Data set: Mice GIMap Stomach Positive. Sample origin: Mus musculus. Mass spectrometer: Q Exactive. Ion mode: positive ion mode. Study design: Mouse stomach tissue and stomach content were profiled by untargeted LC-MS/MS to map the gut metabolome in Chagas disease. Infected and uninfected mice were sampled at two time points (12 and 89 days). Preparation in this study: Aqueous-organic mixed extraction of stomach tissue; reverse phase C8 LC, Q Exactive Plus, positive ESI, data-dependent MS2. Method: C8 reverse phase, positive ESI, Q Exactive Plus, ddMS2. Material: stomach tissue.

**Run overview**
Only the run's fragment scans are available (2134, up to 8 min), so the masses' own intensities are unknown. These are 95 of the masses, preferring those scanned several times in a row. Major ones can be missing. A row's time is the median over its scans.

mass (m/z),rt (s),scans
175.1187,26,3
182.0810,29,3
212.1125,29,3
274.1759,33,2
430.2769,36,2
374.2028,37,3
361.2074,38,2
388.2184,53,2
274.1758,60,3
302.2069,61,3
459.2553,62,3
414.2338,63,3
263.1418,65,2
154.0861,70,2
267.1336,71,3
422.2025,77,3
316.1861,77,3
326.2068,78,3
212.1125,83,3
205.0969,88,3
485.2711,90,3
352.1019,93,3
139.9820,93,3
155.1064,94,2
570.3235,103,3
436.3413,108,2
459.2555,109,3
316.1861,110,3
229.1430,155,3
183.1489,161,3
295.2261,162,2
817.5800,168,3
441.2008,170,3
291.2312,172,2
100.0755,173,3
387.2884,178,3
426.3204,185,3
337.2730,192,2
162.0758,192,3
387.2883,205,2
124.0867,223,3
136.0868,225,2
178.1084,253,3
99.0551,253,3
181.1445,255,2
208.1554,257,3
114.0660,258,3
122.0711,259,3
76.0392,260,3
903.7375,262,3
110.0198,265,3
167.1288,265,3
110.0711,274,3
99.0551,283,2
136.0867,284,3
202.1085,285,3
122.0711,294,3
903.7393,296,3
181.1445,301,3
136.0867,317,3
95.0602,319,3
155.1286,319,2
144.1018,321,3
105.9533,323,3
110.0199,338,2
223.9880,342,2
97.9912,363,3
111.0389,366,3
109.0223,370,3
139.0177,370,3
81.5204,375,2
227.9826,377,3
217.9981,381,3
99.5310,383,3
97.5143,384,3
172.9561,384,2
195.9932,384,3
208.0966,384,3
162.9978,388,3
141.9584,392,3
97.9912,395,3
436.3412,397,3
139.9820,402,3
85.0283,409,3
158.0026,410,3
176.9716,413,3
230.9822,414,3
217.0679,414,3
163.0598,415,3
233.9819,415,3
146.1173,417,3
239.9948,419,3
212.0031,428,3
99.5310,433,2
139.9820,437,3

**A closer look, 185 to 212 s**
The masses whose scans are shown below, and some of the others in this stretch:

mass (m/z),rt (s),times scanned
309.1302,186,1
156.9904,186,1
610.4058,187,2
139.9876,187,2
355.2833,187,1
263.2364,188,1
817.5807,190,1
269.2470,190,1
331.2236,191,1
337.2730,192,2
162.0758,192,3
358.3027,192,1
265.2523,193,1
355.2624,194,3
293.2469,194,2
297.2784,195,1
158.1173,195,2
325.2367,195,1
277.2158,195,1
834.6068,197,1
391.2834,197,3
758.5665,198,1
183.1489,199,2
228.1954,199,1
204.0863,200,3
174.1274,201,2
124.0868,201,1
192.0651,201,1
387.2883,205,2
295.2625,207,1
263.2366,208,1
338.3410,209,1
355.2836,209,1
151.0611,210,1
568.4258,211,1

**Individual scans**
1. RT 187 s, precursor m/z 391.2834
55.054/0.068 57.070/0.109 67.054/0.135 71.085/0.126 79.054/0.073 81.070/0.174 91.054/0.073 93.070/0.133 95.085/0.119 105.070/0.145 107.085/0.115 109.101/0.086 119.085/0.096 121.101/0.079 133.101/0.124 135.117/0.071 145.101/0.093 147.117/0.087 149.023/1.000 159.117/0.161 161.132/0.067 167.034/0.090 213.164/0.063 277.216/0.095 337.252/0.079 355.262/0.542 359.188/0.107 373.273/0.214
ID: The ion is C24H39O4+. (p = 1.00) Class: Steroids and steroid derivatives.

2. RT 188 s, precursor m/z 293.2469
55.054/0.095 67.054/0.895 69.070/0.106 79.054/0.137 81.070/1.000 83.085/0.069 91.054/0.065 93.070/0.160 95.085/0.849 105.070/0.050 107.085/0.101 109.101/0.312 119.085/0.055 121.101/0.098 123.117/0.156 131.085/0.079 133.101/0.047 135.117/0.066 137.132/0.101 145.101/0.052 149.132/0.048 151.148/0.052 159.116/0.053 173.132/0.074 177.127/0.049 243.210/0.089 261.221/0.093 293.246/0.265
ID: A weak lead: FA 18:3 methyl ester, C19H32O2, [M+H]+. (p = 0.59)

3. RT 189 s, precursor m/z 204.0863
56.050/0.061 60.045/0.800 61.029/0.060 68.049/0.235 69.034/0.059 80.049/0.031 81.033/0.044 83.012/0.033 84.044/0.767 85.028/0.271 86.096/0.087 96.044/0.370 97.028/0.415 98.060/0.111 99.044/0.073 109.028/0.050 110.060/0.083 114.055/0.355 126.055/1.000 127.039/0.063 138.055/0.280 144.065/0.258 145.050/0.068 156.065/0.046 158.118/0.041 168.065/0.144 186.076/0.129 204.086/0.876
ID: Fragment formulas: 126.055 C6H8NO2+, 60.045 C2H6NO+. The ion is C8H14NO5+. (p = 1.00) Class: Organooxygen compounds.

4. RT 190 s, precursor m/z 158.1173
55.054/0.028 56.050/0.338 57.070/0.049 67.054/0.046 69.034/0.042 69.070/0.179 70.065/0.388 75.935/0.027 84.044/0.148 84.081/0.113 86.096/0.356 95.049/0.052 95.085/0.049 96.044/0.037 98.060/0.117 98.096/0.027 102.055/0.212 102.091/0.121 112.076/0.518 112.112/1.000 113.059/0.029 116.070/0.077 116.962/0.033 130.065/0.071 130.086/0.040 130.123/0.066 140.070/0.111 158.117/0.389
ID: Fragment formulas: 112.112 C7H14N+, 112.076 C6H10NO+, 86.096 C5H12N+, 70.065 C4H8N+. Likely formula C8H15NO2 ([M+H]+, ion C8H16NO2+). (p = 0.85).
Possible structures for C8H15NO2 [M+H]+ (probability): 2-(ethenylamino)-4-methylpentanoic acid, C=CNC(CC(C)C)C(=O)O 0.13 | 2-methyl-4-(2-methylpropyl)-1,3-oxazolidin-5-one, CC(C)CC1NC(C)OC1=O 0.04 | none of these 0.83

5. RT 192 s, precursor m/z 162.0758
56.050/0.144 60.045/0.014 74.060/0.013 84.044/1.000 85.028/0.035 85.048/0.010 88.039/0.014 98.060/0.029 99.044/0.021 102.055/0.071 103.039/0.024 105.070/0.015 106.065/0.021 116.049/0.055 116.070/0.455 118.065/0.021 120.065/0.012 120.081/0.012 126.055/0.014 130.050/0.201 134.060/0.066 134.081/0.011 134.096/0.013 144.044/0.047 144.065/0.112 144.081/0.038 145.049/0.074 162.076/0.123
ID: Neutral formula C6H11NO4 ([M+H]+); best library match Glutamic acid gamma methyl ester, SMILES NC(CCC(=O)OC)C(=O)O.

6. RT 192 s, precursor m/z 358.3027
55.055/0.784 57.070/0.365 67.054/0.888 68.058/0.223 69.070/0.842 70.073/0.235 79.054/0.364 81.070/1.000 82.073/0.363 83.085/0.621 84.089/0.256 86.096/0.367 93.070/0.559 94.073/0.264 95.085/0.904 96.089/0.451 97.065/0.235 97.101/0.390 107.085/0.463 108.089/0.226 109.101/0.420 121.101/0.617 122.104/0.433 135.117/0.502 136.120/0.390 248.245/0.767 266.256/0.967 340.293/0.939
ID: Losses from the precursor: H2O to 340.293. Fragments with one fitting formula: 95.085 C7H11+, 81.070 C6H9+, 69.070 C5H9+, 67.054 C5H7+, 55.055 C4H7+.

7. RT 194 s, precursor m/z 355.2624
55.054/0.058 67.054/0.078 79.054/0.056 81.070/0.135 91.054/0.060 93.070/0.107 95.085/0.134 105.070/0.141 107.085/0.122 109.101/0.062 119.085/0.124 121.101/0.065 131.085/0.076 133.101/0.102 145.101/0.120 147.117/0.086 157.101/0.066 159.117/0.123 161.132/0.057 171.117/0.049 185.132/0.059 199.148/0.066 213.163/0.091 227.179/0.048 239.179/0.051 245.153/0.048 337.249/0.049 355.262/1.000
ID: The ion is C24H35O2+. (p = 1.00) Class: Steroids and steroid derivatives. May be an in-source fragment.

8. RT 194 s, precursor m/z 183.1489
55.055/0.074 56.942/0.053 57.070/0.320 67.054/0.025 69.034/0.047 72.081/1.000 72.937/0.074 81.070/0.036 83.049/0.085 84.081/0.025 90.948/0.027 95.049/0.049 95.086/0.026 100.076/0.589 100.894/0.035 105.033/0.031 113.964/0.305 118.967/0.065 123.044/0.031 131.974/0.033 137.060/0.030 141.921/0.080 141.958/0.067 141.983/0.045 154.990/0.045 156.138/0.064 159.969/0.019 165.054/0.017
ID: Assigned ions: 100.076 C5H10NO+, 72.081 C4H10N+. The ion is C10H19N2O+. (p = 1.00)

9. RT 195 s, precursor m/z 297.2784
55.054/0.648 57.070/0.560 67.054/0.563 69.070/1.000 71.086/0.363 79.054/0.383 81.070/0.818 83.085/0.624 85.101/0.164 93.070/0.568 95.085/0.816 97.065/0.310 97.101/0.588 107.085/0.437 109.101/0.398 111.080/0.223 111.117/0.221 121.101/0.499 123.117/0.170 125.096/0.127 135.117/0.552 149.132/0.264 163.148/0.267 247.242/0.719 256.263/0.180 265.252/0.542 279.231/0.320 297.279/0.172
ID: Losses from the precursor: CH4O to 265.252. A weak lead: FA 18:1 methyl ester, C19H36O2, [M+H]+. (p = 0.65)

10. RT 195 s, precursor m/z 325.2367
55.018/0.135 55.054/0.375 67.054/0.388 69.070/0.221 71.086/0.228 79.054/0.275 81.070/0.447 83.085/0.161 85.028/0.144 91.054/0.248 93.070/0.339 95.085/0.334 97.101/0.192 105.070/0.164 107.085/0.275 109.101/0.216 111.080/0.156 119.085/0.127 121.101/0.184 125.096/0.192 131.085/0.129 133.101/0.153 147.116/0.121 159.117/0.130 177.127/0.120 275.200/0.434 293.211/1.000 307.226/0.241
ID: Assigned ions: 293.211 C18H29O3+, 275.200 C18H27O2+, 81.070 C6H9+, 67.054 C5H7+. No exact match. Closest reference: FA 18:2;O3 ([M+H-H2O]+ 311.2217), shifted by +14.0157 (+CH2). Ion formula C19H33O4+. The link is tentative.

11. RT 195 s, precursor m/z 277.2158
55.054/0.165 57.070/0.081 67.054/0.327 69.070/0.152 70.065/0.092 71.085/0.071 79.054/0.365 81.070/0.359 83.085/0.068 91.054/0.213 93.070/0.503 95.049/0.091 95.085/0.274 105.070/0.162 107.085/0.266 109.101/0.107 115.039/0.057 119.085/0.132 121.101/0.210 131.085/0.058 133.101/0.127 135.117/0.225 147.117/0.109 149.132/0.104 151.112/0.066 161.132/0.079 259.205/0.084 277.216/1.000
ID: Assigned product ions: 93.070 C7H9+, 81.070 C6H9+, 79.054 C6H7+. [M+H]+ of FA 18:4, C18H28O2; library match, given at the level the spectrum supports. Compound class: fatty acid.

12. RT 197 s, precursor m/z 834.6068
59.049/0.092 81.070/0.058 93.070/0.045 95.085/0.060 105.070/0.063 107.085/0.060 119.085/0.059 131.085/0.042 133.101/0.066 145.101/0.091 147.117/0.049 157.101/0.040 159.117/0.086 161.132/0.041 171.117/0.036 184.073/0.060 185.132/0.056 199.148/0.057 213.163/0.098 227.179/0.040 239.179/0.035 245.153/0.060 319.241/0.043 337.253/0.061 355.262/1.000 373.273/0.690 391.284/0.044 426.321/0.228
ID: [2M+NH4]+ of C24H40O5; best candidate, uncertain: cholic acid, CC(CCC(=O)O)C1CCC2C3C(O)CC4CC(O)CCC4(C)C3CC(O)C12C. (p = 0.53) Class: Steroids and steroid derivatives. This ion alone may not settle the call.

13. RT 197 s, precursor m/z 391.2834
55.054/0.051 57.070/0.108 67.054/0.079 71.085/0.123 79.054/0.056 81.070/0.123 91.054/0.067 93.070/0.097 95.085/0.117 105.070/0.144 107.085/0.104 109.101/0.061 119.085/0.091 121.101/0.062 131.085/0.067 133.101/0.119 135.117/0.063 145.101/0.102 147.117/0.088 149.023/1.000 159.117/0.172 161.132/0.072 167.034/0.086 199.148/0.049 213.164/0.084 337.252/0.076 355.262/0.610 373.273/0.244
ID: The ion is C24H39O4+. (p = 1.00) Class: Steroids and steroid derivatives.

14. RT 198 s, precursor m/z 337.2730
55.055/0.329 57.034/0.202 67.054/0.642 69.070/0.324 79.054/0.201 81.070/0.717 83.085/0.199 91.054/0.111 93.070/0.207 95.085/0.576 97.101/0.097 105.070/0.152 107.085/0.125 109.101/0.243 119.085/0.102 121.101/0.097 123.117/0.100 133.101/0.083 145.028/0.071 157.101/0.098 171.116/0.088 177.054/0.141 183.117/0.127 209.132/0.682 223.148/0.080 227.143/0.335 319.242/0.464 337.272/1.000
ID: Assigned ions: 109.101 C8H13+, 95.085 C7H11+, 81.070 C6H9+, 69.070 C5H9+, 67.054 C5H7+, 55.055 C4H7+. The ion is C21H37O3+. (p = 0.92)

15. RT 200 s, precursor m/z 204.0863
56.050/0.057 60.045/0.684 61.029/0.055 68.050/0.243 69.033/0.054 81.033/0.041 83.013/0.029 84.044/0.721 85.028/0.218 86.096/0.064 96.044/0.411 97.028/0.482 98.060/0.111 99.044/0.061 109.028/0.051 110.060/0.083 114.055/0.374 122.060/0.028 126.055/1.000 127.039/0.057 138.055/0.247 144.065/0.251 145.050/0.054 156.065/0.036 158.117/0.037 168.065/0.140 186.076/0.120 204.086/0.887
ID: The ion is C8H14NO5+. (p = 1.00) Class: Organooxygen compounds.

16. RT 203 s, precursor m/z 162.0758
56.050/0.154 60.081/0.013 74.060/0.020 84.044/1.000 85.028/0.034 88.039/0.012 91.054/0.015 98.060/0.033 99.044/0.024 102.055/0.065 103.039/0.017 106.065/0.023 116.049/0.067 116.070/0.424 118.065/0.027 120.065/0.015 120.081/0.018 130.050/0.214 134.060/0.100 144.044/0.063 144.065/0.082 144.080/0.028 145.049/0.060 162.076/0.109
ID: Level 2: Glutamic acid gamma methyl ester | C6H11NO4 | [M+H]+ | COC(=O)CCC(N)C(=O)O

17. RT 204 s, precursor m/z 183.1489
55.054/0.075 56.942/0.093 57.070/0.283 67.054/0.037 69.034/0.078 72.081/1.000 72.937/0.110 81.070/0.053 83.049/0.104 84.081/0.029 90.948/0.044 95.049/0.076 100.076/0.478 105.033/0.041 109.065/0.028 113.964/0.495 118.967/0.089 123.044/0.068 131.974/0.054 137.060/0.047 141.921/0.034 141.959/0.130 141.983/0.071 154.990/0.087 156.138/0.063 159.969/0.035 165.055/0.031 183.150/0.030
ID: The ion is C10H19N2O+. (p = 1.00)

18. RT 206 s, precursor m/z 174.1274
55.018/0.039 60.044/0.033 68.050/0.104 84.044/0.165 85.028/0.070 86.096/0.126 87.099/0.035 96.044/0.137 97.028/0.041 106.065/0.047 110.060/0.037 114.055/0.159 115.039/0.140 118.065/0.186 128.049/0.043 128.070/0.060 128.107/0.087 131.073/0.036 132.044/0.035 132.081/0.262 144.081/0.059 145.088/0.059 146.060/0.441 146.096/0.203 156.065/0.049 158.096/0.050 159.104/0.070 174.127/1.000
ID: Losses from the precursor: C2H4 to 146.096, C3H6 to 132.081, C4H8 to 118.065, C5H8 to 106.065. The ion is C12H16N+.

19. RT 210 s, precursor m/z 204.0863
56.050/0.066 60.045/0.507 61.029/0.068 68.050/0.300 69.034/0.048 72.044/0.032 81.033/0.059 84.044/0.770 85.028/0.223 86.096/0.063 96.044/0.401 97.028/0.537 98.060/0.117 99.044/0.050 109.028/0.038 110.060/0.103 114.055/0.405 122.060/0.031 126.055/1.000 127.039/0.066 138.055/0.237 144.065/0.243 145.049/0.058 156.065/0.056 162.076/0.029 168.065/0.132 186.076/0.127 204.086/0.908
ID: Fragment formulas: 126.055 C6H8NO2+, 97.028 C5H5O2+, 84.044 C4H6NO+. The ion is C8H14NO5+. (p = 1.00) Class: Organooxygen compounds.

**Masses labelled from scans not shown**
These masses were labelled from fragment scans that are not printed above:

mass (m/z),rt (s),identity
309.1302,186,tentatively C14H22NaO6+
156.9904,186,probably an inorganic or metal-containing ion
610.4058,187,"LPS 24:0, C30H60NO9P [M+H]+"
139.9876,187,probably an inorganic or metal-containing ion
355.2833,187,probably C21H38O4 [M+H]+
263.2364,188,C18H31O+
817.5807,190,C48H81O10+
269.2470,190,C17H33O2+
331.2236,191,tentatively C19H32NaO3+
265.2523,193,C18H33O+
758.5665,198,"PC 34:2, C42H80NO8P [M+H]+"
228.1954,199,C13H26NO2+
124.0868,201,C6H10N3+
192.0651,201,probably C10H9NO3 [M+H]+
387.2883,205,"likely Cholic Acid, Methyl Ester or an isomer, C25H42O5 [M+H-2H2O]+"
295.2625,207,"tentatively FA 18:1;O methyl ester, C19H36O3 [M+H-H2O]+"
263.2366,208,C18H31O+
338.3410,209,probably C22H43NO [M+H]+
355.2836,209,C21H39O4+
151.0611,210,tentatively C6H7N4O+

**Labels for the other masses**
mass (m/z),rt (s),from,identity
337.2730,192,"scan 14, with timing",probably [M+H-H2O]+ of the molecule that gives 355.2833 (C21H38O4)
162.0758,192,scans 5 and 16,"putatively Glutamic acid gamma methyl ester, C6H11NO4 [M+H]+"
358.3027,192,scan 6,unlabelled
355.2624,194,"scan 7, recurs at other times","C24H35O2+ (perhaps background, or a peak's tail)"
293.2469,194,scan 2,"tentatively FA 18:3 methyl ester, C19H32O2 [M+H]+"
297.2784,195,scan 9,"tentatively FA 18:1 methyl ester, C19H36O2 [M+H]+"
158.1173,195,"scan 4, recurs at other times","probably C8H15NO2 [M+H]+ (perhaps background, or a peak's tail)"
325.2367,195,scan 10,C19H33O4+
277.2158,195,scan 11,"putatively FA 18:4, C18H28O2 [M+H]+"
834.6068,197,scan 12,"tentatively cholic acid, C24H40O5 [2M+NH4]+"
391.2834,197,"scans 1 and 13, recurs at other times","C24H39O4+ (perhaps background, or a peak's tail)"
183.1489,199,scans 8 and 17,C10H19N2O+
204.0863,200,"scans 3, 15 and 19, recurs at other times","C8H14NO5+ (perhaps background, or a peak's tail)"
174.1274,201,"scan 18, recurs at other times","probably C12H16N+ (perhaps background, or a peak's tail)"
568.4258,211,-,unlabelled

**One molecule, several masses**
- At 187 s, 2 masses probably come from one molecule, C21H38O4: 355.2833 [M+H]+ and 337.2730 [M+H-H2O]+.